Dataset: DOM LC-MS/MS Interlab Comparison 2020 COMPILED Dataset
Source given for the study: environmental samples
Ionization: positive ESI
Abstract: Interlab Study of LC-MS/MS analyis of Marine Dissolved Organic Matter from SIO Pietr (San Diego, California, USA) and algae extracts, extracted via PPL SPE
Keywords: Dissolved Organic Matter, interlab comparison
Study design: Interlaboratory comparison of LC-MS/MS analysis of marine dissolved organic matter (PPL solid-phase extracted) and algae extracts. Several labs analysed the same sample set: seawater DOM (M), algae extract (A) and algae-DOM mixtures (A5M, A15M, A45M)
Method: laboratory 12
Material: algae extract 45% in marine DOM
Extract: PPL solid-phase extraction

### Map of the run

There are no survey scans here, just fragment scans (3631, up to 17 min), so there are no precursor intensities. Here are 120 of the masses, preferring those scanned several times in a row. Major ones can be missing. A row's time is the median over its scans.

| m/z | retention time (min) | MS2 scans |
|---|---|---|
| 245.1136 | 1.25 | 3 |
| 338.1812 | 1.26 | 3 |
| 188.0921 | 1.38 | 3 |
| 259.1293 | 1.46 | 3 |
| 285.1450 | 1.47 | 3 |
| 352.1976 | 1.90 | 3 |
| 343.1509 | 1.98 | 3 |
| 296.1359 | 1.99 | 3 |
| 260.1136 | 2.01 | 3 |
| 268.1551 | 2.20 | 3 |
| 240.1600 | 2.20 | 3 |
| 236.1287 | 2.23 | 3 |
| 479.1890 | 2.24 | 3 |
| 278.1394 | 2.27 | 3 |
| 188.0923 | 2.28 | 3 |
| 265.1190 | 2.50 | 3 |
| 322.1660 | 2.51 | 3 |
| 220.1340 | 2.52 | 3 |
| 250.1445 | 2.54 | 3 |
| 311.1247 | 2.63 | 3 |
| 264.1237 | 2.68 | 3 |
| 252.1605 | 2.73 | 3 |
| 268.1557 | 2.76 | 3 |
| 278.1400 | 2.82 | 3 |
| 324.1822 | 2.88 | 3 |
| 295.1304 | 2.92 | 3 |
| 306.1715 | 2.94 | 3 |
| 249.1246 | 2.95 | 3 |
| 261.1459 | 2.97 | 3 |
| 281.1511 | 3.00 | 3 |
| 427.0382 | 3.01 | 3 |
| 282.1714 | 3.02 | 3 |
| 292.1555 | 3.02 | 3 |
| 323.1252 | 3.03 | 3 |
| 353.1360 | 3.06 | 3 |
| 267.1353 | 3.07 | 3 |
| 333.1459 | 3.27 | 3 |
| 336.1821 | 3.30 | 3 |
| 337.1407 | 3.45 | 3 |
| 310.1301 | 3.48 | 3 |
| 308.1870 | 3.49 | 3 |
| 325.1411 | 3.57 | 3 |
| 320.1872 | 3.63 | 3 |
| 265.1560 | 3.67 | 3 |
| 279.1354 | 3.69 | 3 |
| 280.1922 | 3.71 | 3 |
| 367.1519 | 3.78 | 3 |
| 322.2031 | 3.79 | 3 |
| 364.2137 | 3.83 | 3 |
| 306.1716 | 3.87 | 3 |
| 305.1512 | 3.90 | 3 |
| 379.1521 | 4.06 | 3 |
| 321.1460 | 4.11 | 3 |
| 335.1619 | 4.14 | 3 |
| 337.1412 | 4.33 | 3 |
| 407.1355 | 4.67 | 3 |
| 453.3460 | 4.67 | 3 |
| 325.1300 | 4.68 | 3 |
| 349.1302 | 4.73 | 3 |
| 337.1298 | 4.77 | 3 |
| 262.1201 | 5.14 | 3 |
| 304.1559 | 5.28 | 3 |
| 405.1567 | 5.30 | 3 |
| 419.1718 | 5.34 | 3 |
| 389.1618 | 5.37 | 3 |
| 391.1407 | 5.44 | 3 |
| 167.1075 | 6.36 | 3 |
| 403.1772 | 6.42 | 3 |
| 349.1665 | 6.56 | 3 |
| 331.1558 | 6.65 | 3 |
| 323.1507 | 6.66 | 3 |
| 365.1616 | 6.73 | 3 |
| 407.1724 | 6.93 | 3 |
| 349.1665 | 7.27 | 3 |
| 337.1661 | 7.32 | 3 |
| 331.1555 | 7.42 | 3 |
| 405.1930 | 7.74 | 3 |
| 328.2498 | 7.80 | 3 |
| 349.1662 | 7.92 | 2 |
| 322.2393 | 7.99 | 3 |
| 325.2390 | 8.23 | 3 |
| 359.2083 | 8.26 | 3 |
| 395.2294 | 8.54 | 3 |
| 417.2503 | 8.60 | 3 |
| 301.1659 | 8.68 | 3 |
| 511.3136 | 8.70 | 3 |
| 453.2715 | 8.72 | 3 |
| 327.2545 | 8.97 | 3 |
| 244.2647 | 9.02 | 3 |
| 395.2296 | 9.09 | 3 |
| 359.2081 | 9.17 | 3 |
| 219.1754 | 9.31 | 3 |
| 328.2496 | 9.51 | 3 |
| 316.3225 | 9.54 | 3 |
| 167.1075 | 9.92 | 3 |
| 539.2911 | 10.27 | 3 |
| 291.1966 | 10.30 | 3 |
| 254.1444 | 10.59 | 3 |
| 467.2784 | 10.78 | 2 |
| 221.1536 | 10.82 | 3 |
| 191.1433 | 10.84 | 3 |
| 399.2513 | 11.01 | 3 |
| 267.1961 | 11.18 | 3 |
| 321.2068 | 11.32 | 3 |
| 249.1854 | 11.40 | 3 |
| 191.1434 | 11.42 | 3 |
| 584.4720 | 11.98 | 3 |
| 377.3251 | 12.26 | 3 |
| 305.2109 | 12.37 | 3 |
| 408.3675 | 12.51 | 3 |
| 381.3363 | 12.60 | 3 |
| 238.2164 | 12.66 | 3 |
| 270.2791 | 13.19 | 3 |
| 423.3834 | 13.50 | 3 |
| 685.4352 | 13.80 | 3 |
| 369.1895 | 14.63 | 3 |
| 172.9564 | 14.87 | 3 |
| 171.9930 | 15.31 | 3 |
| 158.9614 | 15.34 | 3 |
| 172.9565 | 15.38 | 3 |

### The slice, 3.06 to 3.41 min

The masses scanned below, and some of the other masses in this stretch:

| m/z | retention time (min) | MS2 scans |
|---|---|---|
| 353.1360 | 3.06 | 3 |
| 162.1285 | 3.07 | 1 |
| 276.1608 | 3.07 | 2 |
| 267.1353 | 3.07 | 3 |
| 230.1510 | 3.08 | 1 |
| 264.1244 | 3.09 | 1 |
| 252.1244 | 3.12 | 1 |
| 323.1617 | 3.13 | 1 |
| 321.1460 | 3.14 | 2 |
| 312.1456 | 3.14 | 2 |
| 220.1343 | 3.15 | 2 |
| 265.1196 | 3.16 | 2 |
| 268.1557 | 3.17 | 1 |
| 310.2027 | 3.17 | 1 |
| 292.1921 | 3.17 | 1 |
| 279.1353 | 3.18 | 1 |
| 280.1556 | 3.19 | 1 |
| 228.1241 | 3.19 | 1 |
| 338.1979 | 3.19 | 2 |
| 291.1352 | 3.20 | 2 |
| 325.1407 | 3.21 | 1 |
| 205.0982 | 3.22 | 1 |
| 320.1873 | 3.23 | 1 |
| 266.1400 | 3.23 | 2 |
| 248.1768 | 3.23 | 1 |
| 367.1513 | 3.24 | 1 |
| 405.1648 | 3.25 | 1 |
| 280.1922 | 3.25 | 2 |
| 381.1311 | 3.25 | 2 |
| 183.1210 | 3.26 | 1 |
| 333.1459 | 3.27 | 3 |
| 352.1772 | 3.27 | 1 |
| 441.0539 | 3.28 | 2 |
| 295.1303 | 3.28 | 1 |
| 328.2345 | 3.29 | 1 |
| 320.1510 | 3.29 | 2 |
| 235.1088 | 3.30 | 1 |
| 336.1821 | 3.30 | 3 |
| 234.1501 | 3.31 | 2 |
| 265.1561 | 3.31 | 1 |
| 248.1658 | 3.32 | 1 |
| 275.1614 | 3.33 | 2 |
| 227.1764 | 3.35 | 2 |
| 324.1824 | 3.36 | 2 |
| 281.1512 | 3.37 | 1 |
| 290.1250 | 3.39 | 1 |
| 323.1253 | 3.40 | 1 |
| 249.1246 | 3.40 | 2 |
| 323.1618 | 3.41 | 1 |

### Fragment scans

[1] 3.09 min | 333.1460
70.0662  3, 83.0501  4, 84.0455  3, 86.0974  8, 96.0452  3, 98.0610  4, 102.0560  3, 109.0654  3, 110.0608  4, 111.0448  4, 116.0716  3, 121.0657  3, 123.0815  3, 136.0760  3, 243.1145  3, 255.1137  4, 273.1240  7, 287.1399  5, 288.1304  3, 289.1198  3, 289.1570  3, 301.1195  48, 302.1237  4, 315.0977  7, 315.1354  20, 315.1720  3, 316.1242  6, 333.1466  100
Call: Ion formula probably C17H21N2O5+. (p = 0.88).
Assigned peaks: 70.0662 C4H8N+; 83.0501 C5H7O+; 84.0455 C4H6NO+; 86.0974 C5H12N+; 96.0452 C5H6NO+; 98.0610 C5H8NO+; 102.0560 C4H8NO2+; 109.0654 C7H9O+; 110.0608 C6H8NO+; 111.0448 C6H7O2+; 116.0716 C5H10NO2+; 121.0657 C8H9O+; 136.0760 C8H10NO+; 243.1145 C14H15N2O2+ (loss of C3H6O3); 255.1137 C15H15N2O2+ (loss of C2H6O3); 273.1240 C15H17N2O3+ (loss of C2H4O2); 287.1399 C16H19N2O3+ (loss of CH2O2); 289.1198 C15H17N2O4+ (loss of C2H4O); 289.1570 C16H21N2O3+ (loss of CO2); 301.1195 C16H17N2O4+ (loss of CH4O); 315.1354 C17H19N2O4+ (loss of H2O); 333.1466 C17H21N2O5+ (precursor)

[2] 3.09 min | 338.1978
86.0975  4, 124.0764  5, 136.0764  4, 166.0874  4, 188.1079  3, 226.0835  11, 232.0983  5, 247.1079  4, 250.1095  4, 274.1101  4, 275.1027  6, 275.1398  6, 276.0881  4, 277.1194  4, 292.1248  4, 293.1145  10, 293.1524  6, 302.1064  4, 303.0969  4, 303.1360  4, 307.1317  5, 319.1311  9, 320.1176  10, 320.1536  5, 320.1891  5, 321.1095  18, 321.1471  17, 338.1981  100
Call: Ion formula probably C18H28NO5+. This ion alone may not settle the call.

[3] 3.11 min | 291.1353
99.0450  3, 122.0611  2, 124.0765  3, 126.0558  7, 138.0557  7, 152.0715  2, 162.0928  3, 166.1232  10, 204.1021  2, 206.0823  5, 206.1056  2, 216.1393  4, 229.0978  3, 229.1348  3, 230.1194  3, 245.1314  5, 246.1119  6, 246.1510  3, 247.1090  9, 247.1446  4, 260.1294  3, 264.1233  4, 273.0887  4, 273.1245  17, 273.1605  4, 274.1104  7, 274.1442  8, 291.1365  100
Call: Ion formula C15H19N2O4+; adduct and structure open. (p = 0.97).
Assigned peaks: 99.0450 C5H7O2+; 122.0611 C7H8NO+; 124.0765 C7H10NO+; 126.0558 C6H8NO2+; 138.0557 C7H8NO2+; 152.0715 C8H10NO2+; 162.0928 C10H12NO+; 166.1232 C10H16NO+; 204.1021 C12H14NO2+ (loss of C3H5NO2); 206.0823 C11H12NO3+ (loss of C4H7NO); 206.1056 C11H14N2O2+•; 216.1393 C14H18NO+ (loss of CHNO3); 229.0978 C13H13N2O2+ (loss of C2H6O2); 229.1348 C14H17N2O+ (loss of CH2O3); 230.1194 C14H16NO2+ (loss of CH3NO2); 245.1314 C14H17N2O2+ (loss of CH2O2); 247.1090 C13H15N2O3+ (loss of C2H4O); 247.1446 C14H19N2O2+ (loss of CO2); 264.1233 C14H18NO4+ (loss of HCN); 273.1245 C15H17N2O3+ (loss of H2O); 274.1104 C15H16NO4+ (loss of NH3); 291.1365 C15H19N2O4+ (precursor)

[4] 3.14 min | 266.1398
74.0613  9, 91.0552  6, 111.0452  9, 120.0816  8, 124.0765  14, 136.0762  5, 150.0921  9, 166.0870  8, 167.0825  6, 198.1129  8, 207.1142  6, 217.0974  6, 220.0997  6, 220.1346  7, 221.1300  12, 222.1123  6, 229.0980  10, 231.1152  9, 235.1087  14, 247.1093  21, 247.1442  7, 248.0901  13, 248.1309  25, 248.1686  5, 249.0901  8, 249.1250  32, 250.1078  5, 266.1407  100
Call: Ion formula probably C14H20NO4+.

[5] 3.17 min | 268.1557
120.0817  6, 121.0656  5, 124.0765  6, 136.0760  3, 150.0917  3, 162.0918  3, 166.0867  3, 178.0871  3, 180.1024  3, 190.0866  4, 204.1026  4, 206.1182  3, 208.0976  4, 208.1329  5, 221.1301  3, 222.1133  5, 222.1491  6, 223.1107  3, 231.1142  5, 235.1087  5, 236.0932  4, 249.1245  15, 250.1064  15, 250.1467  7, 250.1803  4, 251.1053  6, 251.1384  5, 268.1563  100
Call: C14H22NO4+; most likely C14H21NO4 as [M+H]+. No structure assigned. (p = 0.77).
Assigned peaks: 120.0817 C8H10N+; 121.0656 C8H9O+; 124.0765 C7H10NO+; 136.0760 C8H10NO+; 150.0917 C9H12NO+; 162.0918 C10H12NO+; 166.0867 C9H12NO2+; 178.0871 C10H12NO2+ (loss of C4H10O2); 180.1024 C10H14NO2+ (loss of C4H8O2); 190.0866 C11H12NO2+; 204.1026 C12H14NO2+; 206.1182 C12H16NO2+ (loss of C2H6O2); 208.0976 C11H14NO3+ (loss of C3H8O); 222.1133 C12H16NO3+ (loss of C2H6O); 222.1491 C13H20NO2+ (loss of CH2O2); 250.1467 C14H20NO3+ (loss of H2O); 268.1563 C14H22NO4+ (precursor)

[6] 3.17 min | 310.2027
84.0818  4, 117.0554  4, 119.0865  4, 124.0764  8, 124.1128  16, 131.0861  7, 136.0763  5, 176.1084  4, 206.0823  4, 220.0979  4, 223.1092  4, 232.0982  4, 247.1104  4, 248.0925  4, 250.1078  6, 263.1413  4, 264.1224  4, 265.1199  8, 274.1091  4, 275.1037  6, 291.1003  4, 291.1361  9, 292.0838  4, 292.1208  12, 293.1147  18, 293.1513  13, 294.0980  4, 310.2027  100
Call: By mass alone: 131.0861 C10H11+, 124.1128 C8H14N+, 119.0865 C9H11+, 117.0554 C5H9O3+, 84.0818 C5H10N+. Possible markers: 84.0818 (lysine or pipecolate immonium).

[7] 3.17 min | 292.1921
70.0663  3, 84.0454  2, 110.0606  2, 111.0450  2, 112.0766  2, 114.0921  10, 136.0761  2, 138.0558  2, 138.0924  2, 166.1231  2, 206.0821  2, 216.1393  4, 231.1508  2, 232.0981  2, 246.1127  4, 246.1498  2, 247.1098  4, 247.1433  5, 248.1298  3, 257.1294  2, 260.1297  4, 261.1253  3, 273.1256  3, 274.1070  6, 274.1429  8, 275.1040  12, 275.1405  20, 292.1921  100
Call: Mass differences fit C2H6O to 246.1498. By mass alone: 138.0924 C8H12NO+, 112.0766 C6H10NO+, 111.0450 C6H7O2+, 84.0454 C4H6NO+, 70.0663 C4H8N+. Possible markers: 70.0663 (proline immonium).

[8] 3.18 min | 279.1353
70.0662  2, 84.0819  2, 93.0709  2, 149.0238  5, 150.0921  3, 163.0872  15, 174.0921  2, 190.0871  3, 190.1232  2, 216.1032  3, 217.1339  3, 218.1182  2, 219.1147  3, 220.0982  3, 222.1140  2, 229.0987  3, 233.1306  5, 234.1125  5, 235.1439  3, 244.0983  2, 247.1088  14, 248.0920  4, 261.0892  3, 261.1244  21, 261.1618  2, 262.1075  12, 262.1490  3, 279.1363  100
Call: Ion formula C14H19N2O4+; adduct and structure open. (p = 0.95).
Assigned peaks: 70.0662 C4H8N+; 84.0819 C5H10N+; 93.0709 C7H9+; 149.0238 C8H5O3+; 150.0921 C9H12NO+; 163.0872 C9H11N2O+; 174.0921 C11H12NO+; 190.0871 C11H12NO2+ (loss of C3H7NO2); 190.1232 C12H16NO+ (loss of C2H3NO3); 216.1032 C13H14NO2+ (loss of CH5NO2); 217.1339 C13H17N2O+ (loss of CH2O3); 218.1182 C13H16NO2+ (loss of CH3NO2); 219.1147 C12H15N2O2+ (loss of C2H4O2); 220.0982 C12H14NO3+ (loss of C2H5NO); 222.1140 C12H16NO3+ (loss of C2H3NO); 229.0987 C13H13N2O2+; 233.1306 C13H17N2O2+ (loss of CH2O2); 234.1125 C13H16NO3+ (loss of CH3NO); 244.0983 C14H14NO3+ (loss of H2O + NH3); 247.1088 C13H15N2O3+ (loss of CH4O); 248.0920 C13H14NO4+ (loss of CH5N); 261.1244 C14H17N2O3+ (loss of H2O); 262.1075 C14H16NO4+ (loss of NH3); 279.1363 C14H19N2O4+ (precursor)

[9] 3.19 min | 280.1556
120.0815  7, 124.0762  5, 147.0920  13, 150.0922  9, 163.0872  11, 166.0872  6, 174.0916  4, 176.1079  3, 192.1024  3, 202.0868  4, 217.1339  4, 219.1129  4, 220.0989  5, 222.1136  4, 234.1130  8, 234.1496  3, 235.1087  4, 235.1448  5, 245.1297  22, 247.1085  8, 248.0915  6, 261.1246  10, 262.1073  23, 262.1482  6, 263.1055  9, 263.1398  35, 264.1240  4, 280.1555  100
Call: Ion formula probably C15H22NO4+.

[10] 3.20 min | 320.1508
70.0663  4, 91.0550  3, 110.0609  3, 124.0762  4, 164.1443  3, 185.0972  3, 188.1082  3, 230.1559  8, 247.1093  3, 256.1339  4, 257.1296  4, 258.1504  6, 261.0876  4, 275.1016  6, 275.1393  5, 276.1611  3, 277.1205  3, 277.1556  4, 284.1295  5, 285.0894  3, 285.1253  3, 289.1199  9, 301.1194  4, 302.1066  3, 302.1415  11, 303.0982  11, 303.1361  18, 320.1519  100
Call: C17H22NO5+; most likely C17H21NO5 as [M+H]+. No structure assigned.

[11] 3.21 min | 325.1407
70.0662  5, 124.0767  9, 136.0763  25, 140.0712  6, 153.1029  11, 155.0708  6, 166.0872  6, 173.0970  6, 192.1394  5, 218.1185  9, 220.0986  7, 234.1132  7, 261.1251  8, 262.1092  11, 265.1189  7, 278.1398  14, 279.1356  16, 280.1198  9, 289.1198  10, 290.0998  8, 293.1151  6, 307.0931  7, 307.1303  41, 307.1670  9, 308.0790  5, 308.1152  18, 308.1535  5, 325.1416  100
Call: Ion formula C15H21N2O6+; adduct and structure open. (p = 0.99).
Assigned peaks: 70.0662 C4H8N+; 124.0767 C7H10NO+; 136.0763 C8H10NO+; 140.0712 C7H10NO2+; 153.1029 C8H13N2O+; 155.0708 C8H11O3+; 166.0872 C9H12NO2+; 173.0970 C12H13O+; 192.1394 C12H18NO+; 218.1185 C13H16NO2+; 220.0986 C12H14NO3+; 234.1132 C13H16NO3+ (loss of C2H5NO3); 261.1251 C14H17N2O3+ (loss of CH2O2 + H2O); 262.1092 C14H16NO4+ (loss of CH5NO2); 265.1189 C13H17N2O4+ (loss of C2H4O2); 279.1356 C14H19N2O4+ (loss of CH2O2); 280.1198 C14H18NO5+ (loss of CH3NO); 289.1198 C15H17N2O4+ (loss of 2 H2O); 293.1151 C14H17N2O5+ (loss of CH4O); 307.1303 C15H19N2O5+ (loss of H2O); 308.1152 C15H18NO6+ (loss of NH3); 325.1416 C15H21N2O6+ (precursor)

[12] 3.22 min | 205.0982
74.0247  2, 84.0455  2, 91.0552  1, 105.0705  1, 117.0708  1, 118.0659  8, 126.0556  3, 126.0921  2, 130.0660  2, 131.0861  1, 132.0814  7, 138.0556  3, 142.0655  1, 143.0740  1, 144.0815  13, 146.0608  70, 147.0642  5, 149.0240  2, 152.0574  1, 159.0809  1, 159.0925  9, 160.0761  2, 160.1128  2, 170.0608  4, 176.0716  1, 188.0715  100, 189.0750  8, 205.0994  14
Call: Putatively Tryptophan (C11H12N2O2, [M+H]+): C(=O)(O)C(N)Cc1c[nH]c2ccccc12 The isomer O=C(O)CNCc1c[nH]c2ccccc12 fits about as well. (Organoheterocyclic compounds / Indoles and derivatives).
Assigned peaks: 74.0247 C2H4NO2+; 91.0552 C7H7+; 118.0659 C8H8N+ (loss of C3H5NO2); 130.0660 C9H8N+ (loss of C2H5NO2); 132.0814 C9H10N+ (loss of C2H3NO2); 142.0655 C10H8N+ (loss of CH5NO2); 144.0815 C10H10N+ (loss of CH3NO2); 146.0608 C9H8NO+ (loss of C2H5NO); 159.0925 C10H11N2+ (loss of CH2O2); 160.0761 C10H10NO+ (loss of CH3NO); 170.0608 C11H8NO+ (loss of H2O + NH3); 188.0715 C11H10NO2+ (loss of NH3); 205.0994 C11H13N2O2+ (precursor)

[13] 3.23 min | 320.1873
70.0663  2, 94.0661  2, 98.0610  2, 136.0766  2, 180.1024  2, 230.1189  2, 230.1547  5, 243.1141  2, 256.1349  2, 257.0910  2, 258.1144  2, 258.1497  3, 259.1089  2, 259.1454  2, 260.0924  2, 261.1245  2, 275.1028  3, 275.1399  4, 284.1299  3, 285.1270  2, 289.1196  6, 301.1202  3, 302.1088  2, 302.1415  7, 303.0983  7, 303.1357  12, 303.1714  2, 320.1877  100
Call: Ion formula probably C18H26NO4+. A better scan would help confirm this.

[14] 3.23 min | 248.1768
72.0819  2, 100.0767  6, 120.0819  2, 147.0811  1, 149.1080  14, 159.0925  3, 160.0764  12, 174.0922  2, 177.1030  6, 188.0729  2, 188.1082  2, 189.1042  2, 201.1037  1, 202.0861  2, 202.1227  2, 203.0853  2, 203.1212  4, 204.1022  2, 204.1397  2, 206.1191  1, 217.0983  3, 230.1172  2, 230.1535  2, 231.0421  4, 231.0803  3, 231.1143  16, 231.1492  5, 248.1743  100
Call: Mass differences fit C3H9N to 189.1042. By mass alone: 159.0925 C10H11N2+, 149.1080 C9H13N2+, 120.0819 C8H10N+, 100.0767 C5H10NO+, 72.0819 C4H10N+. Possible markers: 159.0925 (tryptophan immonium).

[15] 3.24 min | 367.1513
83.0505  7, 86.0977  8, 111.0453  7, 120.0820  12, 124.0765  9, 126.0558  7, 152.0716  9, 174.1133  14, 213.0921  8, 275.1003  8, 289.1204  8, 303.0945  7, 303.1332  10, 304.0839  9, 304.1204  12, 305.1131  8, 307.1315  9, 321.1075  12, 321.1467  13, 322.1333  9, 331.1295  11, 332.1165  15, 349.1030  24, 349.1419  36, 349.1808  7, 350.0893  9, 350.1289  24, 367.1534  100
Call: Ion formula probably C17H23N2O7+. A better scan would help confirm this. (p = 0.82).
Assigned peaks: 83.0505 C5H7O+; 86.0977 C5H12N+; 111.0453 C6H7O2+; 120.0820 C8H10N+; 124.0765 C7H10NO+; 126.0558 C6H8NO2+; 152.0716 C8H10NO2+; 174.1133 C8H16NO3+; 213.0921 C14H13O2+; 275.1003 C11H17NO7+•; 289.1204 C15H17N2O4+ (loss of C2H6O3); 303.1332 C13H21NO7+•; 304.0839 C15H14NO6+; 304.1204 C16H18NO5+ (loss of CH5NO2); 307.1315 C15H19N2O5+ (loss of C2H4O2); 321.1467 C16H21N2O5+ (loss of CH2O2); 331.1295 C17H19N2O5+ (loss of 2 H2O); 332.1165 C17H18NO6+ (loss of H2O + NH3); 349.1419 C17H21N2O6+ (loss of H2O); 367.1534 C17H23N2O7+ (precursor)

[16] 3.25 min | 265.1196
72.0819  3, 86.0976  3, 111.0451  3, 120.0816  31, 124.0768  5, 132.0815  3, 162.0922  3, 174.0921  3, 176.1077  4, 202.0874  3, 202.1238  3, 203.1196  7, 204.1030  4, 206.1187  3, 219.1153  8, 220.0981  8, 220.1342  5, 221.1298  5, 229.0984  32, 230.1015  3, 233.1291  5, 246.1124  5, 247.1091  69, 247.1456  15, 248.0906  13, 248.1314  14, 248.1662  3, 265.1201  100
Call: Ion formula C13H17N2O4+; adduct and structure open. (p = 0.99).
Assigned peaks: 72.0819 C4H10N+; 86.0976 C5H12N+; 111.0451 C6H7O2+; 120.0816 C8H10N+; 124.0768 C7H10NO+; 132.0815 C9H10N+; 162.0922 C10H12NO+; 174.0921 C11H12NO+ (loss of C2H5NO3); 176.1077 C11H14NO+ (loss of C2H3NO3); 202.0874 C12H12NO2+ (loss of CH5NO2); 203.1196 C12H15N2O+ (loss of CH2O3); 204.1030 C12H14NO2+ (loss of CH3NO2); 206.1187 C12H16NO2+ (loss of CHNO2); 219.1153 C12H15N2O2+ (loss of CH2O2); 220.0981 C12H14NO3+ (loss of CH3NO); 221.1298 C12H17N2O2+ (loss of CO2); 229.0984 C13H13N2O2+ (loss of 2 H2O); 247.1091 C13H15N2O3+ (loss of H2O); 265.1201 C13H17N2O4+ (precursor)

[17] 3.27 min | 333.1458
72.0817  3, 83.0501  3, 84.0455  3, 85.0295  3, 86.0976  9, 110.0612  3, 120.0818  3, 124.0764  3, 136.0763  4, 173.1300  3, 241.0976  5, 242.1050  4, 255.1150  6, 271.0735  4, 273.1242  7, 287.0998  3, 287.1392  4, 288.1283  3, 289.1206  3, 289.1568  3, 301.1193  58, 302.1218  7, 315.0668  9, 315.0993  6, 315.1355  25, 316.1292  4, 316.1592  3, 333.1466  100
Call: Ion formula probably C17H21N2O5+. (p = 0.88).
Assigned peaks: 72.0817 C4H10N+; 83.0501 C5H7O+; 84.0455 C4H6NO+; 85.0295 C4H5O2+; 86.0976 C5H12N+; 110.0612 C6H8NO+; 120.0818 C8H10N+; 124.0764 C7H10NO+; 136.0763 C8H10NO+; 241.0976 C14H13N2O2+ (loss of C3H8O3); 242.1050 C11H16NO5+ (loss of C6H5N); 255.1150 C15H15N2O2+ (loss of C2H6O3); 271.0735 C14H11N2O4+; 273.1242 C15H17N2O3+ (loss of C2H4O2); 287.1392 C16H19N2O3+ (loss of CH2O2); 289.1206 C15H17N2O4+ (loss of C2H4O); 289.1568 C16H21N2O3+ (loss of CO2); 301.1193 C16H17N2O4+ (loss of CH4O); 315.1355 C17H19N2O4+ (loss of H2O); 333.1466 C17H21N2O5+ (precursor)

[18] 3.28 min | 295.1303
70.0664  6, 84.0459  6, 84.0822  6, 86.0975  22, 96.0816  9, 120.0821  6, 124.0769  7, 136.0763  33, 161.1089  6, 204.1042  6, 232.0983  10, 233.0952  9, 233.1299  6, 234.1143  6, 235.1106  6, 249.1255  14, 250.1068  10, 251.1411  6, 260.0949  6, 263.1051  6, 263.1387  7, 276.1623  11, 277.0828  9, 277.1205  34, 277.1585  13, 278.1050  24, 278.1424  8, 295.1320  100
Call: Ion formula C14H19N2O5+; adduct and structure open. (p = 1.00).
Assigned peaks: 70.0664 C4H8N+; 84.0459 C4H6NO+; 84.0822 C5H10N+; 86.0975 C5H12N+; 96.0816 C6H10N+; 120.0821 C8H10N+; 124.0769 C7H10NO+; 136.0763 C8H10NO+; 161.1089 C10H13N2+; 204.1042 C12H14NO2+ (loss of C2H5NO3); 232.0983 C13H14NO3+ (loss of CH5NO2); 233.1299 C13H17N2O2+ (loss of CH2O3); 234.1143 C13H16NO3+ (loss of CH3NO2); 249.1255 C13H17N2O3+ (loss of CH2O2); 251.1411 C13H19N2O3+ (loss of CO2); 260.0949 C14H14NO4+ (loss of H2O + NH3); 263.1051 C13H15N2O4+ (loss of CH4O); 277.1205 C14H17N2O4+ (loss of H2O); 278.1050 C14H16NO5+ (loss of NH3); 295.1320 C14H19N2O5+ (precursor)

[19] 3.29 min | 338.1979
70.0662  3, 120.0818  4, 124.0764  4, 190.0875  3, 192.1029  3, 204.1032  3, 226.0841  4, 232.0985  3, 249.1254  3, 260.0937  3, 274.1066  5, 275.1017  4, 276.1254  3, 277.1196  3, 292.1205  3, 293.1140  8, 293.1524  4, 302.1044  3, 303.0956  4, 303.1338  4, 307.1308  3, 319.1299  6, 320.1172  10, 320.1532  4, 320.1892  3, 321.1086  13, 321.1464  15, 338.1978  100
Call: Mass differences fit H2O to 320.1892. By mass alone: 120.0818 C8H10N+, 70.0662 C4H8N+. Possible markers: 120.0818 (phenylalanine immonium), 70.0662 (proline immonium).

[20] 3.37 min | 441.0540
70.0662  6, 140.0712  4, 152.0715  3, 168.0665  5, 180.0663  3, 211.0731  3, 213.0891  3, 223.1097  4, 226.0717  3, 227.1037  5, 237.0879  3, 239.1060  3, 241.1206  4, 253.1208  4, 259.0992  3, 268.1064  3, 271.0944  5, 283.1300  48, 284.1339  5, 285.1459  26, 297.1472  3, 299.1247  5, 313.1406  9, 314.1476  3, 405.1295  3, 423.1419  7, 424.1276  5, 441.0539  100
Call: By mass alone: 70.0662 C4H8N+.

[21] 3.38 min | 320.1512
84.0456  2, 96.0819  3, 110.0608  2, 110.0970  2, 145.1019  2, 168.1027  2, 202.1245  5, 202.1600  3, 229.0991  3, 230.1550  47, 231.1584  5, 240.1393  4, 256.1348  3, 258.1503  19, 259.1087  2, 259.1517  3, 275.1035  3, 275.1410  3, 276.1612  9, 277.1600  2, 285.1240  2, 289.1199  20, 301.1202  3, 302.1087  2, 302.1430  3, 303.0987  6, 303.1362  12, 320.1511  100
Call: C17H22NO5+; most likely C17H21NO5 as [M+H]+. No structure assigned. A better scan would help confirm this. (p = 0.72).
Assigned peaks: 84.0456 C4H6NO+; 96.0819 C6H10N+; 110.0608 C6H8NO+; 110.0970 C7H12N+; 145.1019 C11H13+; 168.1027 C9H14NO2+; 202.1245 C13H16NO+; 202.1600 C14H20N+; 230.1550 C15H20NO+ (loss of C2H2O4); 240.1393 C16H18NO+ (loss of CH4O4); 256.1348 C16H18NO2+ (loss of CH2O2 + H2O); 258.1503 C16H20NO2+ (loss of CH2O3); 276.1612 C16H22NO3+ (loss of CO2); 320.1511 C17H22NO5+ (precursor)

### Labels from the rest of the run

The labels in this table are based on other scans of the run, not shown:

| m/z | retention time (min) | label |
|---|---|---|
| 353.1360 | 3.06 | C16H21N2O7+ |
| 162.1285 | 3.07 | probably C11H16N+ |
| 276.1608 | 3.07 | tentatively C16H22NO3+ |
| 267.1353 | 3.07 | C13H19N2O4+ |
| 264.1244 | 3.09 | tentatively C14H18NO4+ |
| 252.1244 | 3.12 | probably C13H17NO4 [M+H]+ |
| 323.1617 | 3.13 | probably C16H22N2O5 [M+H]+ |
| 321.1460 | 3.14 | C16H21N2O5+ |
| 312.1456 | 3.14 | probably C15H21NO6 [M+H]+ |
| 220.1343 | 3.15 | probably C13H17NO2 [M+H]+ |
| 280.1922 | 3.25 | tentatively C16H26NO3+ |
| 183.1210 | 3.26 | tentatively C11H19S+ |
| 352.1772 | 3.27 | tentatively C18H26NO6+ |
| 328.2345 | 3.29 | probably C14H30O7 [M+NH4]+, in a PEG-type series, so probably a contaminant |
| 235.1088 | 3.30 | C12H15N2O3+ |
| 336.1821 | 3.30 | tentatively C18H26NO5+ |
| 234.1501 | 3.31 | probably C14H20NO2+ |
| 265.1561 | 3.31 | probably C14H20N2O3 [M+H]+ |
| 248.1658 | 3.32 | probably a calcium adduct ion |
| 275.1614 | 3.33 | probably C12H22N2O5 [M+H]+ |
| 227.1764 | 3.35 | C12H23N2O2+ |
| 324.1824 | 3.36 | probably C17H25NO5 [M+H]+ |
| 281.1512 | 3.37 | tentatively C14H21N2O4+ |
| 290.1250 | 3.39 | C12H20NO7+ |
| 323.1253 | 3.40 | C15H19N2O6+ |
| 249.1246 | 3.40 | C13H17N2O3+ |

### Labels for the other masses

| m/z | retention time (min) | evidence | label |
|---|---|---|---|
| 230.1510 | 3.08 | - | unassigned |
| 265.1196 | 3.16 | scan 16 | C13H17N2O4+ |
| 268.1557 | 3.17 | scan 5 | probably C14H21NO4 [M+H]+ |
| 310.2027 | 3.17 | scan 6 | unassigned |
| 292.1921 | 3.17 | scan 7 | unassigned |
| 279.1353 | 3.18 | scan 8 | C14H19N2O4+ |
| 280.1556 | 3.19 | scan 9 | tentatively C15H22NO4+ |
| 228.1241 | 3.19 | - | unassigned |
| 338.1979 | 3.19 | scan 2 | tentatively C18H28NO5+ |
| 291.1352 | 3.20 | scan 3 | C15H19N2O4+ |
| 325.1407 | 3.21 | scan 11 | C15H21N2O6+ |
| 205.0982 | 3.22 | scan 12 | putatively Tryptophan or an isomer, C11H12N2O2 [M+H]+ |
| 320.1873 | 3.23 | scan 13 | tentatively C18H26NO4+ |
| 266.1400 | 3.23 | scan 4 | tentatively C14H20NO4+ |
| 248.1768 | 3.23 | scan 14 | unassigned |
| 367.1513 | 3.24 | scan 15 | tentatively C17H23N2O7+ |
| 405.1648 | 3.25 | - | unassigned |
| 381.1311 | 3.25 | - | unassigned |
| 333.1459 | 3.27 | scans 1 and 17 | tentatively C17H21N2O5+ |
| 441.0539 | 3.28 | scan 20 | unassigned |
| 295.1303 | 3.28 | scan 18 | C14H19N2O5+ |
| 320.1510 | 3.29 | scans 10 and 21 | probably C17H21NO5 [M+H]+ |
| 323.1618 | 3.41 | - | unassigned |